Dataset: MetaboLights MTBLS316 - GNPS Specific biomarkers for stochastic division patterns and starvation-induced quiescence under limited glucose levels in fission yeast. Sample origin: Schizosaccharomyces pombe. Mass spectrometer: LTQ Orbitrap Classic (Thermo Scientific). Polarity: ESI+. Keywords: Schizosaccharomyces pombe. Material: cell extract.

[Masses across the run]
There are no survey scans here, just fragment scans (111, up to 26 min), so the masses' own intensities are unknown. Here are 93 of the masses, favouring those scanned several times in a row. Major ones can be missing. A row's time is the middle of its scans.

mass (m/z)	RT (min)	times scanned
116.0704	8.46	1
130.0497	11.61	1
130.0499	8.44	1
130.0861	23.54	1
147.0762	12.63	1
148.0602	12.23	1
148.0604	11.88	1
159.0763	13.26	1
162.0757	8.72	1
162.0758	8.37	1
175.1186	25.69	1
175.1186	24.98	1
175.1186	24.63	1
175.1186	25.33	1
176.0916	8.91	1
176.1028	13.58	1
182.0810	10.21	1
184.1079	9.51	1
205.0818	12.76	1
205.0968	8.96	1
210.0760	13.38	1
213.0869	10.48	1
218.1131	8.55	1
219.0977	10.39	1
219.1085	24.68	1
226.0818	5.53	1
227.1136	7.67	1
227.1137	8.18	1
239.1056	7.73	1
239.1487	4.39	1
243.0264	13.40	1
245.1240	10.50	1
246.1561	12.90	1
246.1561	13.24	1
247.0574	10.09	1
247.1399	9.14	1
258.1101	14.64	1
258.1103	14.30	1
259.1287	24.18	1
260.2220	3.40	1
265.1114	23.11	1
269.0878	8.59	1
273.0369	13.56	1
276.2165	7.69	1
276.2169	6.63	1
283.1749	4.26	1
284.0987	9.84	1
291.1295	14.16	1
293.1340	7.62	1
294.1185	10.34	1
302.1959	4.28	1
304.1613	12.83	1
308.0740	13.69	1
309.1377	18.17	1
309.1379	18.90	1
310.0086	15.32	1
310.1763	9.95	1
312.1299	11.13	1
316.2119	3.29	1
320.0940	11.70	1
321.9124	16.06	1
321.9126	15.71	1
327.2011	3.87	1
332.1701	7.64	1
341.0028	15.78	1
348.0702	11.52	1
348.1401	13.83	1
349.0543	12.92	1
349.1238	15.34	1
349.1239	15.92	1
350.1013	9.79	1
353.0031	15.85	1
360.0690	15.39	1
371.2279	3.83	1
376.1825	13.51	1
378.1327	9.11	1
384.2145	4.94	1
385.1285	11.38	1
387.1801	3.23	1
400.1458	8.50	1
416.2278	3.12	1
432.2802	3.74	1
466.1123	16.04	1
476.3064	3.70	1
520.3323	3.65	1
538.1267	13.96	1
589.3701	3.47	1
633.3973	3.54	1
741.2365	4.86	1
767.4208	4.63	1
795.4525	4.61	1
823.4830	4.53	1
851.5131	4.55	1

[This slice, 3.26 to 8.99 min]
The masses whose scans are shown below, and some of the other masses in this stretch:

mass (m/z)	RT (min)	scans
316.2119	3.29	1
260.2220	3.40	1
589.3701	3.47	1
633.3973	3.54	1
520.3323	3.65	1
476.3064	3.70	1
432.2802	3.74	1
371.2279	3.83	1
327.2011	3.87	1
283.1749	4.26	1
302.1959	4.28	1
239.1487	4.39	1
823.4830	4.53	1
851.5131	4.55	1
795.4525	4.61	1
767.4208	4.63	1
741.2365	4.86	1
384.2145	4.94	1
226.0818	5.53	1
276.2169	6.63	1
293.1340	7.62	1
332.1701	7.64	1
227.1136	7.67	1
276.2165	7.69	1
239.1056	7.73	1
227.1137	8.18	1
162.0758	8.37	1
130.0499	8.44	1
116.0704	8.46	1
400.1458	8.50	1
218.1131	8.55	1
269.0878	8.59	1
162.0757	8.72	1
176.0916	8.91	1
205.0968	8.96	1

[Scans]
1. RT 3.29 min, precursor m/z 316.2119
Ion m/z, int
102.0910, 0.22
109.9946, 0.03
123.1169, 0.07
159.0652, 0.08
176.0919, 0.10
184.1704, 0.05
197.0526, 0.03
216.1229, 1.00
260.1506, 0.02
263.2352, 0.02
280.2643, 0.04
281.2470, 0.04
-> Tentatively COC(=O)CCC(=O)OCCN1C(C)(C)CC(O)CC1(C)C (C16H29NO5, [M+H]+).
Candidates for C16H29NO5 [M+H]+, with the chance of each:
COC(=O)CCC(=O)OCCN1C(C)(C)CC(O)CC1(C)C 0.62
C=C(CC(=O)OC)OOCCN1C(C)(C)CC(O)CC1(C)C 0.06
COC(=O)CCC(=O)OCCN1C(C)(C)CCC(O)C1(C)C 0.03
other 0.29
Annotated peaks:
m/z 102.0910 C5H12NO+
m/z 123.1169 C9H15+
m/z 159.0652 C7H11O4+
m/z 176.0919 C7H14NO4+
m/z 216.1229 C10H18NO4+

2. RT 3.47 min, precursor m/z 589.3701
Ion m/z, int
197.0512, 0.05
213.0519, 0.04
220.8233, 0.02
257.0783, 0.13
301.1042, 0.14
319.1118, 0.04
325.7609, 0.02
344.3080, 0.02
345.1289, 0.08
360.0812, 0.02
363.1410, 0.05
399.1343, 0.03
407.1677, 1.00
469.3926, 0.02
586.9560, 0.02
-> Tentative formulas, best first: C27H58O11P+, score 0.41.

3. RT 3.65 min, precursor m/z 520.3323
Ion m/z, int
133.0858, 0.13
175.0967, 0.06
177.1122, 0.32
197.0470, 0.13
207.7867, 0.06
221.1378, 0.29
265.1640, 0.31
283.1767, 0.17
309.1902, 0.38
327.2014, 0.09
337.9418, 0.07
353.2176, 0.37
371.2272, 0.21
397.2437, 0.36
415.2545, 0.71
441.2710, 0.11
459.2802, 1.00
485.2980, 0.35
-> Composition C22H50NO12+; not identified further. Class: Organooxygen compounds.
Annotated peaks:
m/z 133.0858 C6H13O3+
m/z 175.0967 C8H15O4+
m/z 177.1122 C8H17O4+
m/z 221.1378 C10H21O5+
m/z 265.1640 C12H25O6+
m/z 283.1767 C15H25NO4+•
m/z 327.2014 C14H31O8+
m/z 371.2272 C16H35O9+
m/z 459.2802 C20H43O11+

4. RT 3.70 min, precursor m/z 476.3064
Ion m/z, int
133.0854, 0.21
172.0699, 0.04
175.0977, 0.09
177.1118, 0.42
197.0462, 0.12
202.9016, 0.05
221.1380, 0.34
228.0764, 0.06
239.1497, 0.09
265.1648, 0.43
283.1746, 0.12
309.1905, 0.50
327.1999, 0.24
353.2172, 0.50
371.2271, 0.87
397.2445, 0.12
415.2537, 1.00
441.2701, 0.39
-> Tentatively decaethylene glycol, OCCOCCOCCOCCOCCOCCOCCOCCOCCOCCO (C20H42O11, [M+NH4]+). Class: Organooxygen compounds.
Candidates for C20H42O11 [M+NH4]+, with the chance of each:
decaethylene glycol, OCCOCCOCCOCCOCCOCCOCCOCCOCCOCCO 0.53
CC(O)OCCOCCOCCOCCOCCOCCOCCOCCOCCO (in silico) 0.05
other 0.42
Annotated peaks:
m/z 133.0854 C6H13O3+
m/z 177.1118 C8H17O4+
m/z 221.1380 C10H21O5+
m/z 239.1497 C10H23O6+
m/z 283.1746 C12H27O7+
m/z 327.1999 C14H31O8+
m/z 371.2271 C16H35O9+
m/z 415.2537 C18H39O10+
m/z 441.2701 C20H41O10+

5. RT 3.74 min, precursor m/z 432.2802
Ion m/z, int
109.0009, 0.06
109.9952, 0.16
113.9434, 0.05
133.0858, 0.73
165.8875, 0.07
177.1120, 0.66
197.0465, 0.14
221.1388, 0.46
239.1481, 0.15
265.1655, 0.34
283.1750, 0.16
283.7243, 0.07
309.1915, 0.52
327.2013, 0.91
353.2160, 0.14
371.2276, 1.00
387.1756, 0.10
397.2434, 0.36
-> Tentatively Nonaethylene glycol, OCCOCCOCCOCCOCCOCCOCCOCCOCCO (C18H38O10, [M+NH4]+). Class: Organooxygen compounds.
Candidates for C18H38O10 [M+NH4]+, with the chance of each:
Nonaethylene glycol, OCCOCCOCCOCCOCCOCCOCCOCCOCCO 0.61
CC(O)OCCOCCOCCOCCOCCOCCOCCOCCO (in silico) 0.04
other 0.35
Annotated peaks:
m/z 133.0858 C6H13O3+
m/z 177.1120 C8H17O4+
m/z 221.1388 C10H21O5+
m/z 239.1481 C10H23O6+
m/z 283.1750 C12H27O7+
m/z 327.2013 C14H31O8+
m/z 353.2160 C16H33O8+
m/z 371.2276 C16H35O9+
m/z 397.2434 C18H37O9+

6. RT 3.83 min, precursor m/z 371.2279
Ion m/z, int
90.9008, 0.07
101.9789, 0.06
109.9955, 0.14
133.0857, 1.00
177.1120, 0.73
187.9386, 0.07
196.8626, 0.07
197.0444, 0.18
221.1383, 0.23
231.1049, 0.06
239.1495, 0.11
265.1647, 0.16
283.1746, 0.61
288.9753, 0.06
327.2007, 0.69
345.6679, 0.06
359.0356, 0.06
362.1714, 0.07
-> [M+H]+ of C16H34O9, probably Octaethylene glycol, OCCOCCOCCOCCOCCOCCOCCOCCO. Class: Organooxygen compounds.
Candidates for C16H34O9 [M+H]+, with the chance of each:
Octaethylene glycol, OCCOCCOCCOCCOCCOCCOCCOCCO 0.81
other 0.19
Annotated peaks:
m/z 133.0857 C6H13O3+ (*CCOCCOCCO)
m/z 177.1120 C8H17O4+ (*CCOCCOCCOCCO)
m/z 221.1383 C10H21O5+ (*CCOCCOCCOCCOCCO)
m/z 239.1495 C10H23O6+ (*OCCOCCOCCOCCOCCO)
m/z 265.1647 C12H25O6+ (*CCOCCOCCOCCOCCOCCO)
m/z 283.1746 C12H27O7+ (*OCCOCCOCCOCCOCCOCCO)
m/z 327.2007 C14H31O8+

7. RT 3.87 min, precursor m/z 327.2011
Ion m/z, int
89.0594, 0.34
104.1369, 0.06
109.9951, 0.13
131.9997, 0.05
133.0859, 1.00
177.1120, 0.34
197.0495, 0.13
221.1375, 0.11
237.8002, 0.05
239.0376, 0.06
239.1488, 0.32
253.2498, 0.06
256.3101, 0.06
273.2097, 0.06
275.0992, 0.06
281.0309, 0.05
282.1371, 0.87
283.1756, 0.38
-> Tentatively heptaethylene glycol, OCCOCCOCCOCCOCCOCCOCCO (C14H30O8, [M+H]+). The call may need more than this one scan.
Candidates for C14H30O8 [M+H]+, with the chance of each:
heptaethylene glycol, OCCOCCOCCOCCOCCOCCOCCO 0.50
other 0.50
Annotated peaks:
m/z 89.0594 C4H9O2+
m/z 133.0859 C6H13O3+
m/z 177.1120 C8H17O4+
m/z 221.1375 C10H21O5+
m/z 239.1488 C10H23O6+
m/z 283.1756 C12H27O7+

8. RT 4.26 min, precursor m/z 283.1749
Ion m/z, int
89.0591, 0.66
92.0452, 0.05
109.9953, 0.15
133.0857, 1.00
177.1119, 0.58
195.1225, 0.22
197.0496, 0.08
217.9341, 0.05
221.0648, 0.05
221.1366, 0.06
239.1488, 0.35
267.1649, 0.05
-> [M+H]+, C12H26O7, C(COCCOCCOCCO)OCCOCCO, Hexaethylene glycol [level 2]. Belongs to Organooxygen compounds.
Annotated peaks:
m/z 89.0591 C4H9O2+ (*CCOCCO)
m/z 133.0857 C6H13O3+ (*CCOCCOCCO)
m/z 177.1119 C8H17O4+ (*CCOCCOCCOCCO)
m/z 195.1225 C8H19O5+ (*OCCOCCOCCOCCO)
m/z 239.1488 C10H23O6+

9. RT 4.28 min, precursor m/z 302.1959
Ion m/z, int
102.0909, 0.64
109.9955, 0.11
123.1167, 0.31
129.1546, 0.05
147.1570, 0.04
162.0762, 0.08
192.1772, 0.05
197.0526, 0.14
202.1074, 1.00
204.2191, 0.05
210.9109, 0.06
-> Likely formula C15H27NO5 ([M+H]+, ion C15H28NO5+).
Annotated peaks:
m/z 102.0909 C5H12NO+
m/z 123.1167 C9H15+
m/z 162.0762 C6H12NO4+
m/z 202.1074 C9H16NO4+

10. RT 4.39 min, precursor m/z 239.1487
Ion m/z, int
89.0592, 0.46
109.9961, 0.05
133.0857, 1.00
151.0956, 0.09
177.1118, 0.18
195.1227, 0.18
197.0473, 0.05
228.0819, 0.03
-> [M+H]+ of C10H22O6, probably pentaethylene glycol, OCCOCCOCCOCCOCCO. Class: Organooxygen compounds.
Candidates for C10H22O6 [M+H]+, with the chance of each:
pentaethylene glycol, OCCOCCOCCOCCOCCO 0.87
other 0.13
Annotated peaks:
m/z 89.0592 C4H9O2+ (*CCOCCO)
m/z 133.0857 C6H13O3+ (*CCOCCOCCO)
m/z 151.0956 C6H15O4+ (*OCCOCCOCCO)
m/z 177.1118 C8H17O4+ (*CCOCCOCCOCCO)
m/z 195.1227 C8H19O5+

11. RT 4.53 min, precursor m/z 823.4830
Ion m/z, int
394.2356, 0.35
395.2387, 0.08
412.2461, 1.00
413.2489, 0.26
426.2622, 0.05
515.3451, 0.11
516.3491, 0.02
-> Best ion formula, uncertain: C36H77N2O14P2+. This ion alone may not settle the call.
Annotated peaks:
m/z 515.3451 C23H52N2O8P+

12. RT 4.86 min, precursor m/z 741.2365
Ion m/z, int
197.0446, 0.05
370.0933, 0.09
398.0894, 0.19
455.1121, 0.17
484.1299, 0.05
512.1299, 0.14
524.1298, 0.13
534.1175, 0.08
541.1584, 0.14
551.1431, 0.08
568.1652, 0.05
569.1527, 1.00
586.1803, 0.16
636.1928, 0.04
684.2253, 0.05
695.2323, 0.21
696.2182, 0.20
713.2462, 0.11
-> Precursor loses CH3NO to 696.2182, CH2O2 to 695.2323.

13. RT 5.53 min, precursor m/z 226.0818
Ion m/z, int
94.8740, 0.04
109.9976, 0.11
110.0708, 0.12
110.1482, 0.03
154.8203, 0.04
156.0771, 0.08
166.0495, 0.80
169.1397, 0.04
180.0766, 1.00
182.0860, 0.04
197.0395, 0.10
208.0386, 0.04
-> Likely formula C9H11N3O4 ([M+H]+, ion C9H12N3O4+). Class: Carboxylic acids and derivatives.
Candidates for C9H11N3O4 [M+H]+, with the chance of each:
3-(1H-imidazol-5-yl)-2-(2-oxopropanoylamino)propanoic acid, CC(=O)C(=O)NC(Cc1cnc[nH]1)C(=O)O (in silico) 0.12
O=CCC(=O)NC(Cc1cnc[nH]1)C(=O)O (in silico) 0.05
other 0.83
Annotated peaks:
m/z 109.9976 C3N3O2+
m/z 110.0708 C5H8N3+
m/z 156.0771 C6H10N3O2+
m/z 166.0495 C8H8NO3+
m/z 180.0766 C8H10N3O2+

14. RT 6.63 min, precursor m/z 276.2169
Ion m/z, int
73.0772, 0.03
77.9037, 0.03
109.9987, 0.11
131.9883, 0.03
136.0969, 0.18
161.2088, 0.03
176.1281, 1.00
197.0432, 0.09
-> Best ion formula, uncertain: C14H30NO4+.
Candidates for C14H29NO4 [M+H]+, with the chance of each:
CC1(C)CC(O)CC(C)(C)N1CC(O)COCCO (in silico) 0.14
other 0.86
Annotated peaks:
m/z 136.0969 C5H14NO3+
m/z 176.1281 C8H18NO3+

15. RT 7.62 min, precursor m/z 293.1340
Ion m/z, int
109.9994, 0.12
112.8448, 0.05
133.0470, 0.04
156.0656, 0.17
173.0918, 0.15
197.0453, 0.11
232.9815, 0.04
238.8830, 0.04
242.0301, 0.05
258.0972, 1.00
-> Precursor loses H2O + NH3 to 258.0972. Fragments with one fitting formula: 156.0656 C7H10NO3+.

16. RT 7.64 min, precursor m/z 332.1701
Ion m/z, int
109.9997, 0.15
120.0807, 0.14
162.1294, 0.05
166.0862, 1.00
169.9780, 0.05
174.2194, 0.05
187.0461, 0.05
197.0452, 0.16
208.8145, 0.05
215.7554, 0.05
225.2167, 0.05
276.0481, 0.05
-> Fragments with one fitting formula: 120.0807 C8H10N+. Tentative formulas, best first: C15H26NO7+, score 0.30.

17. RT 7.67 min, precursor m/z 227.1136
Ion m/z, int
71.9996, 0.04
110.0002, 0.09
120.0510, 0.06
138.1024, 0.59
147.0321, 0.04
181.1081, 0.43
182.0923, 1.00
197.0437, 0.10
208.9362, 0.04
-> Likely formula C9H14N4O3 ([M+H]+, ion C9H15N4O3+). Class: Carboxylic acids and derivatives.
Annotated peaks:
m/z 138.1024 C7H12N3+
m/z 181.1081 C8H13N4O+
m/z 182.0923 C8H12N3O2+

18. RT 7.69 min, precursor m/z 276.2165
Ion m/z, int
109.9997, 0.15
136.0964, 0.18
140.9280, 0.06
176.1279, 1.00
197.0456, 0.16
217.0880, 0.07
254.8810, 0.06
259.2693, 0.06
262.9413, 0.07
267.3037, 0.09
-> Fragments with one fitting formula: 136.0964 C5H14NO3+. Tentative formulas, best first: C14H30NO4+, score 0.31.

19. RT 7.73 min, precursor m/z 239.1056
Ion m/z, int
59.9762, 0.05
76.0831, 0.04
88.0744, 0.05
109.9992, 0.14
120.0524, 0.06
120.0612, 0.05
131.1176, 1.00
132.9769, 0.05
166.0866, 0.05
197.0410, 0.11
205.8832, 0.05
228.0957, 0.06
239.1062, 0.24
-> [M+H]+ of C8H18N2O4S; a weak lead is 4-(2-Hydroxyethyl)-1-piperazineethanesulfonic acid, O=S(=O)(O)CCN1CCN(CCO)CC1 or something close to it. Class: Diazinanes.
Candidates for C8H18N2O4S [M+H]+, with the chance of each:
4-(2-Hydroxyethyl)-1-piperazineethanesulfonic acid, O=S(=O)(O)CCN1CCN(CCO)CC1 0.47
ethyl 4-ethoxypiperazine-1-sulfonate, CCON1CCN(S(=O)(=O)OCC)CC1 0.05
other 0.48
Annotated peaks:
m/z 88.0744 C4H10NO+
m/z 131.1176 C6H15N2O+
m/z 239.1062 C8H19N2O4S+ precursor

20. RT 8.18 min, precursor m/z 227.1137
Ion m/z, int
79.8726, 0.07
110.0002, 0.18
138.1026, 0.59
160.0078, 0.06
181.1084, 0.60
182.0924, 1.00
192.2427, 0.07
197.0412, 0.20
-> Likely formula C9H14N4O3 ([M+H]+, ion C9H15N4O3+). Class: Carboxylic acids and derivatives.
Annotated peaks:
m/z 138.1026 C7H12N3+
m/z 181.1084 C8H13N4O+
m/z 182.0924 C8H12N3O2+

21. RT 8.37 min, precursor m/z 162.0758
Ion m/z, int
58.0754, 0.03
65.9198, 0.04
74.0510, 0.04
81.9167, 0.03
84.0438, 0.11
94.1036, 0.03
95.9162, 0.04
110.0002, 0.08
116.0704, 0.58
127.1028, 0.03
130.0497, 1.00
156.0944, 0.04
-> Likely formula C6H11NO4 ([M+H]+, ion C6H12NO4+). Class: Carboxylic acids and derivatives.
Candidates for C6H11NO4 [M+H]+, with the chance of each:
Glutamic acid gamma methyl ester, COC(=O)CCC(N)C(=O)O 0.32
other 0.68
Annotated peaks:
m/z 84.0438 C4H6NO+
m/z 116.0704 C5H10NO2+
m/z 130.0497 C5H8NO3+

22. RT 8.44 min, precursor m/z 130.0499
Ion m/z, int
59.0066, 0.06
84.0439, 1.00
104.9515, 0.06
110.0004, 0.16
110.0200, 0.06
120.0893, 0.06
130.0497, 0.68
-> Likely formula C5H7NO3 ([M+H]+, ion C5H8NO3+).
Candidates for C5H7NO3 [M+H]+, with the chance of each:
Pyroglutamic acid, O=C1CCC(C(=O)O)N1 0.21
other 0.79
Annotated peaks:
m/z 84.0439 C4H6NO+
m/z 130.0497 C5H8NO3+ precursor

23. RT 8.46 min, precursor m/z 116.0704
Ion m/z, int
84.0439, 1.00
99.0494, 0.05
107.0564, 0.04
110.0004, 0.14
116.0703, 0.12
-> Likely formula C5H9NO2 ([M+H]+, ion C5H10NO2+).
Candidates for C5H9NO2 [M+H]+, with the chance of each:
2-methoxy-3,4-dihydro-2H-pyrrol-5-ol, COC1CCC(O)=N1 0.14
other 0.86
Annotated peaks:
m/z 84.0439 C4H6NO+
m/z 116.0703 C5H10NO2+ precursor

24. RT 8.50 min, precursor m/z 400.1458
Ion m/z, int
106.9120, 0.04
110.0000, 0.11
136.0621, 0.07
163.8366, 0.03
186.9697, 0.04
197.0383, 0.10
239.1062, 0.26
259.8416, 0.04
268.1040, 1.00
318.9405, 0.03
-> Best ion formula, uncertain: C15H22N5O8+.
Candidates for C15H21N5O8 [M+H]+, with the chance of each:
OCC1OC(Nc2ncnc3c2ncn3C2OC(CO)C(O)C2O)C(O)C1O 0.19
Nc1ncnc2c1ncn2C1OC(COC2OC(CO)C(O)C2O)C(O)C1O 0.11
N=c1c2ncn(C3OC(CO)C(O)C3O)c2ncn1C1OC(CO)C(O)C1O 0.06
Nc1ncnc2c1ncn2C1OC(COC2OCC(O)C(O)C2O)C(O)C1O 0.05
other 0.59
Annotated peaks:
m/z 136.0621 C5H6N5+
m/z 268.1040 C10H14N5O4+

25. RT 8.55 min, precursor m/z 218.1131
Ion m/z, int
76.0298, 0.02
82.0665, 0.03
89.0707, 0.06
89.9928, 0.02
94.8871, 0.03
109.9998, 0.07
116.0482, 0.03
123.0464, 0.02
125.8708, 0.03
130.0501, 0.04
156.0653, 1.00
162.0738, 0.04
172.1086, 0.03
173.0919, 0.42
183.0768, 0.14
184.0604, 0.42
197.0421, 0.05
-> Likely formula C8H15N3O4 ([M+H]+, ion C8H16N3O4+). Class: Carboxylic acids and derivatives.
Candidates for C8H15N3O4 [M+H]+, with the chance of each:
Alanyl-l-glutamine, CC(N)C(=O)NC(CCC(N)=O)C(=O)O 0.06
CC(NC(CCC(N)=O)C(=O)O)C(N)=O 0.05
other 0.89
Annotated peaks:
m/z 89.0707 C3H9N2O+
m/z 156.0653 C7H10NO3+
m/z 173.0919 C7H13N2O3+
m/z 183.0768 C8H11N2O3+

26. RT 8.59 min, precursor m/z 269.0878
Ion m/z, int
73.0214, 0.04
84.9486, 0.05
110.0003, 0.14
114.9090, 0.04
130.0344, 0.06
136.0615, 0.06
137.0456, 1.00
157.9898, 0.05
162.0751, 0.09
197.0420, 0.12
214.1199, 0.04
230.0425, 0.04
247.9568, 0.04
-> Best ion formula, uncertain: C10H13N4O5+.
Candidates for C10H12N4O5 [M+H]+, with the chance of each:
Inosine, O=c1nc[nH]c2c1ncn2C1OC(CO)C(O)C1O 0.14
Allopurinol riboside, OCC1OC(n2ncc3c(O)ncnc32)C(O)C1O 0.08
other 0.78
Annotated peaks:
m/z 137.0456 C5H5N4O+

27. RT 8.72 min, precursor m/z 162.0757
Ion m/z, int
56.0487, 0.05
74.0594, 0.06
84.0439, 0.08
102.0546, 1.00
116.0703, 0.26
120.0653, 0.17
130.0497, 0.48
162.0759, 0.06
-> Likely formula C6H11NO4 ([M+H]+, ion C6H12NO4+). Class: Carboxylic acids and derivatives.
Annotated peaks:
m/z 56.0487 C3H6N+
m/z 74.0594 C3H8NO+
m/z 84.0439 C4H6NO+
m/z 102.0546 C4H8NO2+
m/z 116.0703 C5H10NO2+
m/z 120.0653 C4H10NO3+
m/z 130.0497 C5H8NO3+
m/z 162.0759 C6H12NO4+ precursor

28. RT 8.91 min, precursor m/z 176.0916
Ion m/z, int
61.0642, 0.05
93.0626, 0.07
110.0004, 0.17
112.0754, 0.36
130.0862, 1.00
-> Likely formula C7H13NO4 ([M+H]+, ion C7H14NO4+). Class: Carboxylic acids and derivatives.
Annotated peaks:
m/z 61.0642 C3H9O+
m/z 112.0754 C6H10NO+
m/z 130.0862 C6H12NO2+

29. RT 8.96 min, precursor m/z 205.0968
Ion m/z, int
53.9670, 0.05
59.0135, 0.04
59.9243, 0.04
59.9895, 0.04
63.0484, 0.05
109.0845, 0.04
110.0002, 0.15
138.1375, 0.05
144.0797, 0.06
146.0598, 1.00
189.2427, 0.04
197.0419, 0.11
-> Likely formula C11H12N2O2 ([M+H]+, ion C11H13N2O2+).
Annotated peaks:
m/z 59.0135 C2H3O2+
m/z 144.0797 C10H10N+
m/z 146.0598 C9H8NO+

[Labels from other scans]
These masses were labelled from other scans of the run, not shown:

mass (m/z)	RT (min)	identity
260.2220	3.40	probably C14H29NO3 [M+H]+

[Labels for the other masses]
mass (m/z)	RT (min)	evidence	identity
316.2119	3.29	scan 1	tentatively COC(=O)CCC(=O)OCCN1C(C)(C)CC(O)CC1(C)C, C16H29NO5 [M+H]+, usually a lab contaminant
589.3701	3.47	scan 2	unknown
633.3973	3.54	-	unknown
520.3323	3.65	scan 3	C22H50NO12+
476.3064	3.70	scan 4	tentatively decaethylene glycol, C20H42O11 [M+NH4]+, usually a lab contaminant
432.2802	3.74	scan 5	tentatively Nonaethylene glycol, C18H38O10 [M+NH4]+, usually a lab contaminant
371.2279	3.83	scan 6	likely Octaethylene glycol, C16H34O9 [M+H]+, usually a lab contaminant
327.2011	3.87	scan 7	tentatively heptaethylene glycol, C14H30O8 [M+H]+, usually a lab contaminant
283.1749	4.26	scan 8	putatively Hexaethylene glycol, C12H26O7 [M+H]+, usually a lab contaminant
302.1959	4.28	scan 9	probably C15H27NO5 [M+H]+
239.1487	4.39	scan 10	likely pentaethylene glycol, C10H22O6 [M+H]+, usually a lab contaminant
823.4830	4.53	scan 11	tentatively C36H77N2O14P2+
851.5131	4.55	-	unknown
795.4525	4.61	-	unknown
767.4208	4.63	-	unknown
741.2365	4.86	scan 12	unknown
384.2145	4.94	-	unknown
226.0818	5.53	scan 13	probably C9H11N3O4 [M+H]+
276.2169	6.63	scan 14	tentatively C14H30NO4+
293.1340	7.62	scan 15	unknown
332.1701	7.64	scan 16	unknown
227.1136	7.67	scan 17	probably C9H14N4O3 [M+H]+
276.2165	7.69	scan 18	unknown
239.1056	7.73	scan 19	tentatively 4-(2-Hydroxyethyl)-1-piperazineethanesulfonic acid or an isomer, C8H18N2O4S [M+H]+, usually a lab contaminant
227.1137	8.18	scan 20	probably C9H14N4O3 [M+H]+
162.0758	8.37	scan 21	probably C6H11NO4 [M+H]+
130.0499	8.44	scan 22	probably C5H7NO3 [M+H]+
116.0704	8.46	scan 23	probably C5H9NO2 [M+H]+
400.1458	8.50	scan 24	tentatively C15H22N5O8+
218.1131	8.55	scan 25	probably C8H15N3O4 [M+H]+
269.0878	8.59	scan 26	tentatively C10H13N4O5+
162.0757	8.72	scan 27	probably C6H11NO4 [M+H]+
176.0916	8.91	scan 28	probably C7H13NO4 [M+H]+
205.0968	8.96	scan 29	probably C11H12N2O2 [M+H]+